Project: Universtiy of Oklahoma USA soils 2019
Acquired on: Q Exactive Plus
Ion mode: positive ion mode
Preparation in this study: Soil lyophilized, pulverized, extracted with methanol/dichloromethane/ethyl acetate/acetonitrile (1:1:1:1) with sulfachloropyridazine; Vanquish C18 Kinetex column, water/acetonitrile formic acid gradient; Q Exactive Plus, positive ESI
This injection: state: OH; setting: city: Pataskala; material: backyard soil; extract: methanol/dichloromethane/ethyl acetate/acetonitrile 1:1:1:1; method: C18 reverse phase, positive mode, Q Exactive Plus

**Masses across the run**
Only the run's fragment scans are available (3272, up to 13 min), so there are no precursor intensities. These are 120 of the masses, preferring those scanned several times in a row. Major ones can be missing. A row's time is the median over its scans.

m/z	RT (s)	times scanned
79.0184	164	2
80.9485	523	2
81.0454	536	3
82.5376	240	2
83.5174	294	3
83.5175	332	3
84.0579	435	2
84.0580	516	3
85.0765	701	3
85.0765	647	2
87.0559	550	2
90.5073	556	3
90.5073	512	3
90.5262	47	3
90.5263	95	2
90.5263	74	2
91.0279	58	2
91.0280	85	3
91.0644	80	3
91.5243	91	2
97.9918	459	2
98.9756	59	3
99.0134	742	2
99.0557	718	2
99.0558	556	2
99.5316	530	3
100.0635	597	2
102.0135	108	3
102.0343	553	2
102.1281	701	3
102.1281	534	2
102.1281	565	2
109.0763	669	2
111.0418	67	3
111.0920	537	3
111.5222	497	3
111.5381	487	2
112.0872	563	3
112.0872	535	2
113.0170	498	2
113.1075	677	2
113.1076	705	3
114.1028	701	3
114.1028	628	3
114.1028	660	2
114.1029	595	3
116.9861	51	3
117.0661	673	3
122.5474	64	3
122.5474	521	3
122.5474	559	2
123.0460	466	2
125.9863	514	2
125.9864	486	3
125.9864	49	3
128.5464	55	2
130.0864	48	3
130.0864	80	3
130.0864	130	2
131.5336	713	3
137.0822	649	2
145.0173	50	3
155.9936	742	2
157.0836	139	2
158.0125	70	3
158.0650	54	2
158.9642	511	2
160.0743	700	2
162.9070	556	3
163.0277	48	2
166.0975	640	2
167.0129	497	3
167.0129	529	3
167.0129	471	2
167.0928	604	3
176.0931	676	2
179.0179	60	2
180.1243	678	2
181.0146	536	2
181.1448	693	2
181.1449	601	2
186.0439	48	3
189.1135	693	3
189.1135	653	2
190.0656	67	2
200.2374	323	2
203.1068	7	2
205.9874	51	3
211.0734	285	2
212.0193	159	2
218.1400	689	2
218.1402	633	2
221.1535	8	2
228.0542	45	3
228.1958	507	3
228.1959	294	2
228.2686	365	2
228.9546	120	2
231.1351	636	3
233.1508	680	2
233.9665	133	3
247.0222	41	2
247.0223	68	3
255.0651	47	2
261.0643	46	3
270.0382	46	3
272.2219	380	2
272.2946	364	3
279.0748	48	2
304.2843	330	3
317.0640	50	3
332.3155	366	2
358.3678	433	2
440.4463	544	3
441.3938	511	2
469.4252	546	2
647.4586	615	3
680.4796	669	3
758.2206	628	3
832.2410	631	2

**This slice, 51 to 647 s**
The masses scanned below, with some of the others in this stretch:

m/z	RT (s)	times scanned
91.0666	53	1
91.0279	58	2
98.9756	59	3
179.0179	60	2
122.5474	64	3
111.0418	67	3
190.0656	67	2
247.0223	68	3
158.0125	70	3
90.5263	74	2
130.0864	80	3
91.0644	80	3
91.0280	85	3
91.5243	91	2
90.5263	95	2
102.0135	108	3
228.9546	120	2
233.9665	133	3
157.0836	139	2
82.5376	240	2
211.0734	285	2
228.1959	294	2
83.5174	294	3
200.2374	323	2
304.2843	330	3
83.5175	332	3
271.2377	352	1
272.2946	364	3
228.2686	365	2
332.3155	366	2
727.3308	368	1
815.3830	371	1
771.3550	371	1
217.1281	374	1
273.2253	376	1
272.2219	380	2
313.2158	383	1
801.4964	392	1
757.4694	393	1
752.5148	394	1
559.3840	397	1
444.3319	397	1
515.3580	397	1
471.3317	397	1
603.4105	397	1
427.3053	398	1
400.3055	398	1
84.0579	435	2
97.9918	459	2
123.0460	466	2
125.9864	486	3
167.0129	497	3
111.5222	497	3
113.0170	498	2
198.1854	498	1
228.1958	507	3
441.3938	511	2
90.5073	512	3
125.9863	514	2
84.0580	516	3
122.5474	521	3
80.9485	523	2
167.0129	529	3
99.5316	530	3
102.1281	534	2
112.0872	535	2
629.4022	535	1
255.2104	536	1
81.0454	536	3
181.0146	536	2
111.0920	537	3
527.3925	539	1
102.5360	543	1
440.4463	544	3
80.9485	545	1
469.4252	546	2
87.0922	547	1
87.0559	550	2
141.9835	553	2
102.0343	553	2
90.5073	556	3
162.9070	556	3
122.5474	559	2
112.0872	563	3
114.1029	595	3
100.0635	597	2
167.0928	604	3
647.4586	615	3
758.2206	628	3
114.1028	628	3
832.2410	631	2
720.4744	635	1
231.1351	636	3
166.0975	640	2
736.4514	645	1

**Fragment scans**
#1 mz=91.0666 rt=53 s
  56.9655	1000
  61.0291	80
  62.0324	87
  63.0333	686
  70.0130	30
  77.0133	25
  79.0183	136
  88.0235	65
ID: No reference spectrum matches. No formula scored well.

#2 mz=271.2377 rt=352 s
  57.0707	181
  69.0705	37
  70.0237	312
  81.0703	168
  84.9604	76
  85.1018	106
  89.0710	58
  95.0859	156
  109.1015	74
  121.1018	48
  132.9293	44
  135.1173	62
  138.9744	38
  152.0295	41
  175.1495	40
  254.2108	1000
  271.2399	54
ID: Best ion formula, uncertain: C15H31N2O2+.

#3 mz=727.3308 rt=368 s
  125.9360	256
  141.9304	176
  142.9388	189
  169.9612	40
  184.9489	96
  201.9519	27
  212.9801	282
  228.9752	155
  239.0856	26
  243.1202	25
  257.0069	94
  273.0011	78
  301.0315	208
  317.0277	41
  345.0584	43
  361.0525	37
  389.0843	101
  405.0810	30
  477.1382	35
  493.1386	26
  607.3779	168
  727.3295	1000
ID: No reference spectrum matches. No formula scored well.

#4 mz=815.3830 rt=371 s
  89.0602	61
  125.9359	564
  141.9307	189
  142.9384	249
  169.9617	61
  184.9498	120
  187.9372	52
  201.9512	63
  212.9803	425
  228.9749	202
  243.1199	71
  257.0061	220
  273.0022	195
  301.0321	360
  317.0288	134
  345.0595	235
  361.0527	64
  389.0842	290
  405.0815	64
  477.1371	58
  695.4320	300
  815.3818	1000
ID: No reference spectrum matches. No formula scored well. Small ions: 89.0602 C4H9O2+.

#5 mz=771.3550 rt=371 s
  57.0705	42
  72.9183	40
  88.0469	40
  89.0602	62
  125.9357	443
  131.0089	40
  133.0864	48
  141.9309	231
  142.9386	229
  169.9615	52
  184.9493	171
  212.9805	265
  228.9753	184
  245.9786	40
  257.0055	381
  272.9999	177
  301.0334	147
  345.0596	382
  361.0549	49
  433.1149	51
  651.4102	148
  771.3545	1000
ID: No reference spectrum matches. No formula scored well. Small ions: 133.0864 C6H13O3+, 89.0602 C4H9O2+, 57.0705 C4H9+.

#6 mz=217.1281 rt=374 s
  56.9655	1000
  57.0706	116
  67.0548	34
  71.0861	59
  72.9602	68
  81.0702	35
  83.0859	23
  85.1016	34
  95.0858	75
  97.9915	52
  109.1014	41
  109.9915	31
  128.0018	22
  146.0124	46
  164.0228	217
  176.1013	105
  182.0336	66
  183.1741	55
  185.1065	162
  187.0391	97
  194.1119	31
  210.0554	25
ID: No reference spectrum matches. No formula scored well. Small ions: 71.0861 C5H11+, 57.0706 C4H9+.

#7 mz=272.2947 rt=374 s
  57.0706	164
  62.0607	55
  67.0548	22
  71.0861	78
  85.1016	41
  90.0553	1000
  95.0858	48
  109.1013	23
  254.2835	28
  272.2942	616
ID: Fragments: 71.0861 C5H11+, 57.0706 C4H9+. Best ion formula, uncertain: C17H38NO+. Some main peaks are unassigned, so the spectrum may be mixed.

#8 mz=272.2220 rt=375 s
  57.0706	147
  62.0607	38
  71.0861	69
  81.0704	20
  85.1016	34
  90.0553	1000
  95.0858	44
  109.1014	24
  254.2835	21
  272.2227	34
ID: Fragment formulas: 90.0553 C3H8NO2+, 57.0706 C4H9+. C15H30NO3+; most likely C15H29NO3 as [M+H]+. No structure assigned. (p = 0.97)

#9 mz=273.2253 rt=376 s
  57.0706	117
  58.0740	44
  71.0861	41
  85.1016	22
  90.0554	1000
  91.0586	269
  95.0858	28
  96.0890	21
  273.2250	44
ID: A weak lead: FA 12:0 amide of alanine, C15H29NO3, [M+H]+. What was isolated is the M+1 isotope of that ion. (p = 0.61)

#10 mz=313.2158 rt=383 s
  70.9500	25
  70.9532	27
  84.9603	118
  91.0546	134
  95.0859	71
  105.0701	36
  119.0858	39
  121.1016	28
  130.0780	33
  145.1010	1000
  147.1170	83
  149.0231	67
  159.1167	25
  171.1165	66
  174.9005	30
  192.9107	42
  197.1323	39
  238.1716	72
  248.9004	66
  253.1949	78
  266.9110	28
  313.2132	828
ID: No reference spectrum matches. Candidate ion formulas, none certain: C21H29O2+ 0.73. If right, neutral C21H28O2, [M+H]+. If C21H29O2+: fragment formulas: 253.1949 C19H25+, 171.1165 C13H15+, 147.1170 C11H15+, 145.1010 C11H13+, 95.0859 C7H11+, 91.0546 C7H7+.

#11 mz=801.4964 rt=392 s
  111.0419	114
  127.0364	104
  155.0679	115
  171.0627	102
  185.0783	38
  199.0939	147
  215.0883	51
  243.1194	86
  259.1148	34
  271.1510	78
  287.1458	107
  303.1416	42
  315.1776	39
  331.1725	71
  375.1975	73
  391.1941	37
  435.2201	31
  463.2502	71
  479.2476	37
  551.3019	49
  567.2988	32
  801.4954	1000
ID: Assigned product ions: 199.0939 C8H16NaO4+, 155.0679 C6H12NaO3+, 111.0419 C4H8NaO2+. Tentatively Triton X-100.13, CC(C)(C)CC(C)(C)c1ccc(OCCOCCOCCOCCOCCOCCOCCOCCOCCOCCOCCOCCOCCO)cc1 (C40H74O14, [M+Na]+). (p = 0.55).
Possible structures for C40H74O14 [M+Na]+ (probability): Triton X-100.13, CC(C)(C)CC(C)(C)c1ccc(OCCOCCOCCOCCOCCOCCOCCOCCOCCOCCOCCOCCOCCO)cc1 0.55 | CCCCCCCCc1ccc(OCCOCCOCCOCCOCCOCCOCCOCCOCCOCCOCCOCCOCCO)cc1 0.05 | other 0.40

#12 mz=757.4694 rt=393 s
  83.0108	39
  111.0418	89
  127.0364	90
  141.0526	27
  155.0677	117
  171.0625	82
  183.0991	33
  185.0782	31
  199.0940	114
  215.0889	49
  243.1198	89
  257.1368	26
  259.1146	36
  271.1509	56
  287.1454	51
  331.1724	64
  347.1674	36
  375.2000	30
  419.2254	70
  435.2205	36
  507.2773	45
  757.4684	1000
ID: Peaks explained: 243.1198 C10H20NaO5+, 199.0940 C8H16NaO4+, 171.0625 C6H12NaO4+, 155.0677 C6H12NaO3+, 127.0364 C4H8NaO3+, 111.0418 C4H8NaO2+. Tentatively CC(C)(C)CC(C)(C)c1ccc(OCCOCCOCCOCCOCCOCCOCCOCCOCCOCCOCCOCCO)cc1 or a related isomer (C38H70O13, [M+Na]+). (p = 0.51).
Possible structures for C38H70O13 [M+Na]+ (probability): CC(C)(C)CC(C)(C)c1ccc(OCCOCCOCCOCCOCCOCCOCCOCCOCCOCCOCCOCCO)cc1 0.32 | CCCCCCCCc1ccc(OCCOCCOCCOCCOCCOCCOCCOCCOCCOCCOCCOCCO)cc1 0.18 | CC(C)(C)CC(C)(C)C(O)(COCCOCCOCCOCCOCCOCCOCCOCCOCCOCCOCCO)c1ccccc1 0.04 | other 0.46

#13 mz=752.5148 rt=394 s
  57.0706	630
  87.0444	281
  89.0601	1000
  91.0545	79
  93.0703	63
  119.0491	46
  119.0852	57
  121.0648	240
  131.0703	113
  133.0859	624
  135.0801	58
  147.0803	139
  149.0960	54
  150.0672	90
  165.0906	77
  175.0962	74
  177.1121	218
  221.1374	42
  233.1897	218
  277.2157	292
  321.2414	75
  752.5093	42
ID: Appears at about the same time as scan 12, and the two masses fit one molecule, C38H70O13, as [M+Na]+ there and [M+NH4]+ here. Assigned ions: 277.2157 C18H29O2+, 133.0859 C6H13O3+, 121.0648 C8H9O+, 89.0601 C4H9O2+, 87.0444 C4H7O2+, 57.0706 C4H9+. Tentatively CC(C)(C)CC(C)(C)c1ccc(OCCOCCOCCOCCOCCOCCOCCOCCOCCOCCOCCOCCO)cc1 (C38H70O13, [M+NH4]+). (p = 0.57).
Possible structures for C38H70O13 [M+NH4]+ (probability): CC(C)(C)CC(C)(C)c1ccc(OCCOCCOCCOCCOCCOCCOCCOCCOCCOCCOCCOCCO)cc1 0.57 | CCCCCCCCc1ccc(OCCOCCOCCOCCOCCOCCOCCOCCOCCOCCOCCOCCO)cc1 0.08 | other 0.35

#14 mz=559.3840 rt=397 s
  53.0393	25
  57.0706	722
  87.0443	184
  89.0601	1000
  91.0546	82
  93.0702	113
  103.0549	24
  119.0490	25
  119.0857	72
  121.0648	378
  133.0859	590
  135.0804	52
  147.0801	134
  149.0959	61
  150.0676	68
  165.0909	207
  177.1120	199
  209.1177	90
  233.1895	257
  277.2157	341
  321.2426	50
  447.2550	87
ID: Assigned product ions: 89.0601 C4H9O2+, 57.0706 C4H9+. Tentatively Anapoe-X-114, CC(C)(C)CC(C)(C)c1ccc(OCCOCCOCCOCCOCCOCCOCCOCCO)cc1 (C30H54O9, [M+H]+). (p = 0.70).
Possible structures for C30H54O9 [M+H]+ (probability): Anapoe-X-114, CC(C)(C)CC(C)(C)c1ccc(OCCOCCOCCOCCOCCOCCOCCOCCO)cc1 0.70 | other 0.30

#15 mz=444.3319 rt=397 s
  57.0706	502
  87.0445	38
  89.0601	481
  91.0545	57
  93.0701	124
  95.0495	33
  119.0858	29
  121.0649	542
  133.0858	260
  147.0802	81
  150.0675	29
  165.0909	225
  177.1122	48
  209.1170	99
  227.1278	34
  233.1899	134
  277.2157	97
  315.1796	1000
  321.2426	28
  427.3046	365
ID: Fragments: 315.1796 C16H27O6+, 121.0649 C8H9O+, 57.0706 C4H9+. [M+NH4]+ of C24H42O6, probably CC(C)(C)CC(C)(C)c1ccc(OCCOCCOCCOCCOCCO)cc1. (p = 0.77).
Possible structures for C24H42O6 [M+NH4]+ (probability): CC(C)(C)CC(C)(C)c1ccc(OCCOCCOCCOCCOCCO)cc1 0.77 | other 0.23

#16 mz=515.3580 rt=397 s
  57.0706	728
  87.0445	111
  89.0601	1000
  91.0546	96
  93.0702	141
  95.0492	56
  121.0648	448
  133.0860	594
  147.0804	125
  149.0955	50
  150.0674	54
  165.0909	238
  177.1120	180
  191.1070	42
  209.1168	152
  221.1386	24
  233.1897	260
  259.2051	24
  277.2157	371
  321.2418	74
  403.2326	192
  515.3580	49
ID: Assigned ions: 403.2326 C20H35O8+, 277.2157 C18H29O2+, 233.1897 C16H25O+, 165.0909 C10H13O2+, 121.0648 C8H9O+, 57.0706 C4H9+. [M+H]+ of C28H50O8, probably CC(C)(C)CC(C)(C)c1ccc(OCCOCCOCCOCCOCCOCCOCCO)cc1. (p = 0.72).
Possible structures for C28H50O8 [M+H]+ (probability): CC(C)(C)CC(C)(C)c1ccc(OCCOCCOCCOCCOCCOCCOCCO)cc1 0.72 | other 0.28

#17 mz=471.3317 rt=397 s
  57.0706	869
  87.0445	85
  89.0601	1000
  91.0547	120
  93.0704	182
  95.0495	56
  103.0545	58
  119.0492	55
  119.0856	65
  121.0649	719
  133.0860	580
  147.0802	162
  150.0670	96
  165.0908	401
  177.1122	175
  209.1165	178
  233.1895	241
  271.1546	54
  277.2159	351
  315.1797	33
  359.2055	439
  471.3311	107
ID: Peaks explained: 277.2159 C18H29O2+, 165.0908 C10H13O2+, 121.0649 C8H9O+, 57.0706 C4H9+. [M+H]+ of C26H46O7, probably CC(C)(C)CC(C)(C)c1ccc(OCCOCCOCCOCCOCCOCCO)cc1. (p = 0.76).
Possible structures for C26H46O7 [M+H]+ (probability): CC(C)(C)CC(C)(C)c1ccc(OCCOCCOCCOCCOCCOCCO)cc1 0.76 | other 0.24

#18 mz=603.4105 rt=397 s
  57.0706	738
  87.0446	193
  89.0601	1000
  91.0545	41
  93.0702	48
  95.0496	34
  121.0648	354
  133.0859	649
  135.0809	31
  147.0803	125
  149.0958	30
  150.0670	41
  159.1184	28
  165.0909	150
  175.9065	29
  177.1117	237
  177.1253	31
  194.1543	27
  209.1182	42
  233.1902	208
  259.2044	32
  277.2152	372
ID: Fragment formulas: 89.0601 C4H9O2+, 57.0706 C4H9+. Tentatively Igepal CA, CC(C)(C)CC(C)(C)c1ccc(OCCOCCOCCOCCOCCOCCOCCOCCOCCO)cc1 (C32H58O10, [M+H]+). (p = 0.57).
Possible structures for C32H58O10 [M+H]+ (probability): Igepal CA, CC(C)(C)CC(C)(C)c1ccc(OCCOCCOCCOCCOCCOCCOCCOCCOCCO)cc1 0.57 | other 0.43

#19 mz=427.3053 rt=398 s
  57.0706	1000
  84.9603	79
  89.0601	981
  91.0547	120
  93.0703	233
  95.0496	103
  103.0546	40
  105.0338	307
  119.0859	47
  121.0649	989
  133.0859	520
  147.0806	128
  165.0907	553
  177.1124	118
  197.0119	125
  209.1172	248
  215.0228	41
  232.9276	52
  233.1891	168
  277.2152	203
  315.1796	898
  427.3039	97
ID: Comes out with scan 15, and the two masses fit one molecule, C24H42O6, as [M+NH4]+ there and [M+H]+ here. Assigned ions: 315.1796 C16H27O6+, 121.0649 C8H9O+, 57.0706 C4H9+. Tentatively CC(C)(C)CC(C)(C)c1ccc(OCCOCCOCCOCCOCCO)cc1 (C24H42O6, [M+H]+). (p = 0.69). Likely class: Benzene and substituted derivatives.
Possible structures for C24H42O6 [M+H]+ (probability): CC(C)(C)CC(C)(C)c1ccc(OCCOCCOCCOCCOCCO)cc1 0.69 | other 0.31

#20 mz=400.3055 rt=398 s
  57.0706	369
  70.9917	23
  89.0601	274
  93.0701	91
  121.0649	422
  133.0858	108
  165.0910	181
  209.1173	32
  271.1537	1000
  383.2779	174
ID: Assigned product ions: 271.1537 C14H23O5+, 165.0910 C10H13O2+, 121.0649 C8H9O+, 93.0701 C7H9+, 57.0706 C4H9+. [M+NH4]+ of C22H38O5, probably Triton X-45(n=4), CC(C)(C)CC(C)(C)c1ccc(OCCOCCOCCOCCO)cc1. (p = 0.79).
Possible structures for C22H38O5 [M+NH4]+ (probability): Triton X-45(n=4), CC(C)(C)CC(C)(C)c1ccc(OCCOCCOCCOCCO)cc1 0.79 | other 0.21

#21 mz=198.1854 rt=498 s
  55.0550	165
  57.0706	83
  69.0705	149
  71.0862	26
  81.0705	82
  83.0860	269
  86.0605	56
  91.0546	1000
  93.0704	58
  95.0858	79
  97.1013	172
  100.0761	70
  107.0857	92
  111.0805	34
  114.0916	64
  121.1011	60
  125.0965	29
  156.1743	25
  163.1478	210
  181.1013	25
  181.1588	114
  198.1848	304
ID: Ion formula C12H24NO+; adduct and structure open. This scan alone may not settle the call. (p = 0.98)

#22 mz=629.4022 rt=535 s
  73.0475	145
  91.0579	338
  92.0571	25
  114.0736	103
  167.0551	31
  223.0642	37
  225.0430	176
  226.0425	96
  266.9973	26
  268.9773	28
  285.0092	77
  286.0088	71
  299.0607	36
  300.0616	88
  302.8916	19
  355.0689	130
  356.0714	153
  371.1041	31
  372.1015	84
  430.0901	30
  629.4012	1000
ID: Ion formula C35H58NaO8+; adduct and structure open. This ion alone may not settle the call. Some main peaks are unassigned, so the spectrum may be mixed.

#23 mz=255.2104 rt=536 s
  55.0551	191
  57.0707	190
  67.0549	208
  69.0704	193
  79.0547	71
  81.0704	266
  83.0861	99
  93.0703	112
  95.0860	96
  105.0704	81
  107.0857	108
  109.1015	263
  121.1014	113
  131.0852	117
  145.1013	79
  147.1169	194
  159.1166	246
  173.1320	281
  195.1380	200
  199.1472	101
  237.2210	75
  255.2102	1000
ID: Assigned ions: 173.1320 C13H17+, 109.1015 C8H13+, 81.0704 C6H9+. Best ion formula, uncertain: C19H27+. (p = 0.86)

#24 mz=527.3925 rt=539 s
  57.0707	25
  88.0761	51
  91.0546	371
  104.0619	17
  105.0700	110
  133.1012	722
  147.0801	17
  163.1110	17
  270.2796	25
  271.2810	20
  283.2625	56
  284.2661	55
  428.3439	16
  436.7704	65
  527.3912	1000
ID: Assigned ions: 133.1012 C10H13+, 91.0546 C7H7+. C28H56NaO7+; most likely C28H56O7 as [M+Na]+. No structure assigned. (p = 0.80).
Possible structures for C28H56O7 [M+Na]+ (probability): CCCCCCCCCCCCCCCCCC(=O)OCCOCCOCCOCCOCCO 0.18 | CCCCCCCCCCCCCCCC(=O)OCCOCCOCCOCCOCCOCC 0.09 | other 0.73

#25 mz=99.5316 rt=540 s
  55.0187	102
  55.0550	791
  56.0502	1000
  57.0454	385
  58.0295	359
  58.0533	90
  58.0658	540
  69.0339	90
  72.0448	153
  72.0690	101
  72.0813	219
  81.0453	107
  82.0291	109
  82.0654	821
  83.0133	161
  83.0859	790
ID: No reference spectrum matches. No formula scored well.

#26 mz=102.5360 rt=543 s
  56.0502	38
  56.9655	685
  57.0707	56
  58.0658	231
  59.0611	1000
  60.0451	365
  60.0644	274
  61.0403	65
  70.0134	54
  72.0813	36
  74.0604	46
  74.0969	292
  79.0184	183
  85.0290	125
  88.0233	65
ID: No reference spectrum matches. No formula scored well.

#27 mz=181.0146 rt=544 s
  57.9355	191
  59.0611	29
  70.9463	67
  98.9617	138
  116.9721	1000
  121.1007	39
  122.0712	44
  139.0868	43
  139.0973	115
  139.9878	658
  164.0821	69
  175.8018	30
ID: Likely inorganic or metal-containing ion. (p = 0.80)

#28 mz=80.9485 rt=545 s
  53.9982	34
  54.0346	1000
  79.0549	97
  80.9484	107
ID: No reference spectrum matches. No formula scored well.

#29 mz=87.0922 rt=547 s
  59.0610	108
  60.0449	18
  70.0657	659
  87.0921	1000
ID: Fragments: 70.0657 C4H8N+, 59.0610 C2H7N2+. Tentatively Piperazine, C1CNCCN1 (C4H10N2, [M+H]+). (p = 0.69).
Possible structures for C4H10N2 [M+H]+ (probability): Piperazine, C1CNCCN1 0.69 | pyrrolidin-3-amine, NC1CCNC1 0.04 | other 0.27

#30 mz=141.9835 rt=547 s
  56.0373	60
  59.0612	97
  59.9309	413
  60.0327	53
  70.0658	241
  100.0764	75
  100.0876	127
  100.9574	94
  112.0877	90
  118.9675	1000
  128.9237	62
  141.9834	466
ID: Likely inorganic or metal-containing ion. This scan alone may not settle the call. (p = 0.78)

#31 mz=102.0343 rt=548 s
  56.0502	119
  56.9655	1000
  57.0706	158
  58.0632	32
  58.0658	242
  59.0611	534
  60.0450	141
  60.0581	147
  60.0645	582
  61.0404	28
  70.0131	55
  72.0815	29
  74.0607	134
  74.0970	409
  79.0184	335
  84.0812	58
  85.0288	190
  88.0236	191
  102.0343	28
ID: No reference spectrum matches. No formula scored well.

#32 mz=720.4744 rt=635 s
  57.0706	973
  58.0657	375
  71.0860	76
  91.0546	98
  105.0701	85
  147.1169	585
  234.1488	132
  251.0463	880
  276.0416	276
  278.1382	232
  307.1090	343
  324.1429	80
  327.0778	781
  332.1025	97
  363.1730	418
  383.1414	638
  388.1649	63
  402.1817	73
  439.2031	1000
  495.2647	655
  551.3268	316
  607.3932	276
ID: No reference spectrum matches. No formula scored well. Small ions: 147.1169 C11H15+, 105.0701 C8H9+, 91.0546 C7H7+, 58.0657 C3H8N+, 57.0706 C4H9+.

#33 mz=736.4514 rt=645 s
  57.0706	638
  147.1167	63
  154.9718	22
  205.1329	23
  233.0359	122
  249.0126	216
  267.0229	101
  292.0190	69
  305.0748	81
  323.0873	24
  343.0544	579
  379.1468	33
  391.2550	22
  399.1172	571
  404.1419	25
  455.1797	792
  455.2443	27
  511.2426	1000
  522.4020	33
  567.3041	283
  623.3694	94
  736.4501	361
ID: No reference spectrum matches. No formula scored well. Small ions: 147.1167 C11H15+, 57.0706 C4H9+.

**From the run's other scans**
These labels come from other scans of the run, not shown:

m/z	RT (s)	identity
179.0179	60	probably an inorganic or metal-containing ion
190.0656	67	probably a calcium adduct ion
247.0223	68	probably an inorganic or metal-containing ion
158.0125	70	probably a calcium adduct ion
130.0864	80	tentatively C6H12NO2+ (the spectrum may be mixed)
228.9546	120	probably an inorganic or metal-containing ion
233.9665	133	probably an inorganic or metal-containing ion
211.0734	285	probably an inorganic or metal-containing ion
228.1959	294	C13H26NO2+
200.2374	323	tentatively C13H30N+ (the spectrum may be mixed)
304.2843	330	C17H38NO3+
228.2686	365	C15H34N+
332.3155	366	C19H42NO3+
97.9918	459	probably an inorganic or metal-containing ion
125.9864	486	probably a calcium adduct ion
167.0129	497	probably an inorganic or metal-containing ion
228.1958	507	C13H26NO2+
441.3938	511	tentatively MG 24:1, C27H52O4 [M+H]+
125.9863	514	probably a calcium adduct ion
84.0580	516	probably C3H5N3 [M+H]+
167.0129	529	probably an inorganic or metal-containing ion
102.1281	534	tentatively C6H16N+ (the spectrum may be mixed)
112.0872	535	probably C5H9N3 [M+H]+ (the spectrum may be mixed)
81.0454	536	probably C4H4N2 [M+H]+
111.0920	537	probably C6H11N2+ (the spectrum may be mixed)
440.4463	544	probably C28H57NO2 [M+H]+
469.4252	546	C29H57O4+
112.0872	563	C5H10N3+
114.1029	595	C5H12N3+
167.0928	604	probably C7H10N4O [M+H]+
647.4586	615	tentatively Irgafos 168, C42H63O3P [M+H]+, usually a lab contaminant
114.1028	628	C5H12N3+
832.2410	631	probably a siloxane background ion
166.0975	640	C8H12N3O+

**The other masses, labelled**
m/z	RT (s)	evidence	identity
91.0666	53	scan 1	no label
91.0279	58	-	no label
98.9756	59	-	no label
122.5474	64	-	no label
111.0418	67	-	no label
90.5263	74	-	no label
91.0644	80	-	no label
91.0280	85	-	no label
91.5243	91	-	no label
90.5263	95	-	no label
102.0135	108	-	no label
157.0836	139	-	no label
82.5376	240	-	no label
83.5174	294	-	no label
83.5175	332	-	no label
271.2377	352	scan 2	tentatively C15H31N2O2+
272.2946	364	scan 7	tentatively C17H38NO+ (the spectrum may be mixed)
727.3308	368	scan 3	no label
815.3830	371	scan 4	no label
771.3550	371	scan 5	no label
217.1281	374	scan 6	no label
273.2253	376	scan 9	perhaps an isotope peak of C15H30NO3+
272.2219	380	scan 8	probably C15H29NO3 [M+H]+
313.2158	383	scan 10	no label
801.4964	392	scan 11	tentatively Triton X-100.13, C40H74O14 [M+Na]+, usually a lab contaminant
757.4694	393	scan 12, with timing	probably [M+Na]+ of the molecule that gives 752.5148 (C38H70O13), usually a lab contaminant
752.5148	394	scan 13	tentatively CC(C)(C)CC(C)(C)c1ccc(OCCOCCOCCOCCOCCOCCOCCOCCOCCOCCOCCOCCO)cc1, C38H70O13 [M+NH4]+, usually a lab contaminant
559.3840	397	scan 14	tentatively Anapoe-X-114, C30H54O9 [M+H]+, usually a lab contaminant
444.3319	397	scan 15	likely CC(C)(C)CC(C)(C)c1ccc(OCCOCCOCCOCCOCCO)cc1, C24H42O6 [M+NH4]+, usually a lab contaminant
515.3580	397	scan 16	likely CC(C)(C)CC(C)(C)c1ccc(OCCOCCOCCOCCOCCOCCOCCO)cc1, C28H50O8 [M+H]+, usually a lab contaminant
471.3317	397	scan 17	likely CC(C)(C)CC(C)(C)c1ccc(OCCOCCOCCOCCOCCOCCO)cc1, C26H46O7 [M+H]+, usually a lab contaminant
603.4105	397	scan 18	tentatively Igepal CA, C32H58O10 [M+H]+, usually a lab contaminant
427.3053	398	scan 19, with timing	probably [M+H]+ of the molecule that gives 444.3319 (likely CC(C)(C)CC(C)(C)c1ccc(OCCOCCOCCOCCOCCO)cc1), usually a lab contaminant
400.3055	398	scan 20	likely Triton X-45(n=4), C22H38O5 [M+NH4]+, usually a lab contaminant
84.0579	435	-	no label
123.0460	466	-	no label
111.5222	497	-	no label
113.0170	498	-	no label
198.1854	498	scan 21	probably C12H24NO+
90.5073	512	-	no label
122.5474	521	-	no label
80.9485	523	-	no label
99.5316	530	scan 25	no label
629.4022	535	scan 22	probably C35H58NaO8+ (the spectrum may be mixed)
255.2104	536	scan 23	tentatively C19H27+
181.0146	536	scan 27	probably an inorganic or metal-containing ion
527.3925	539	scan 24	probably C28H56O7 [M+Na]+
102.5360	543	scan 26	no label
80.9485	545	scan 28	no label
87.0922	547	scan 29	tentatively Piperazine, C4H10N2 [M+H]+
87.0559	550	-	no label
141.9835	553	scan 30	probably an inorganic or metal-containing ion
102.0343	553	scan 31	no label
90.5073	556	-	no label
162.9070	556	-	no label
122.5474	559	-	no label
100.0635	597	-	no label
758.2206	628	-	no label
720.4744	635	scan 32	no label
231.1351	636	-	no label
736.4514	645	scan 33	no label

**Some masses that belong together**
- At 394 s, 2 masses probably come from one molecule, tentatively CC(C)(C)CC(C)(C)c1ccc(OCCOCCOCCOCCOCCOCCOCCOCCOCCOCCOCCOCCO)cc1 (C38H70O13), usually a lab contaminant: 752.5148 [M+NH4]+ and 757.4694 [M+Na]+.
- At 397 s, 2 masses probably come from one molecule, likely CC(C)(C)CC(C)(C)c1ccc(OCCOCCOCCOCCOCCO)cc1 (C24H42O6), usually a lab contaminant: 444.3319 [M+NH4]+ and 427.3053 [M+H]+.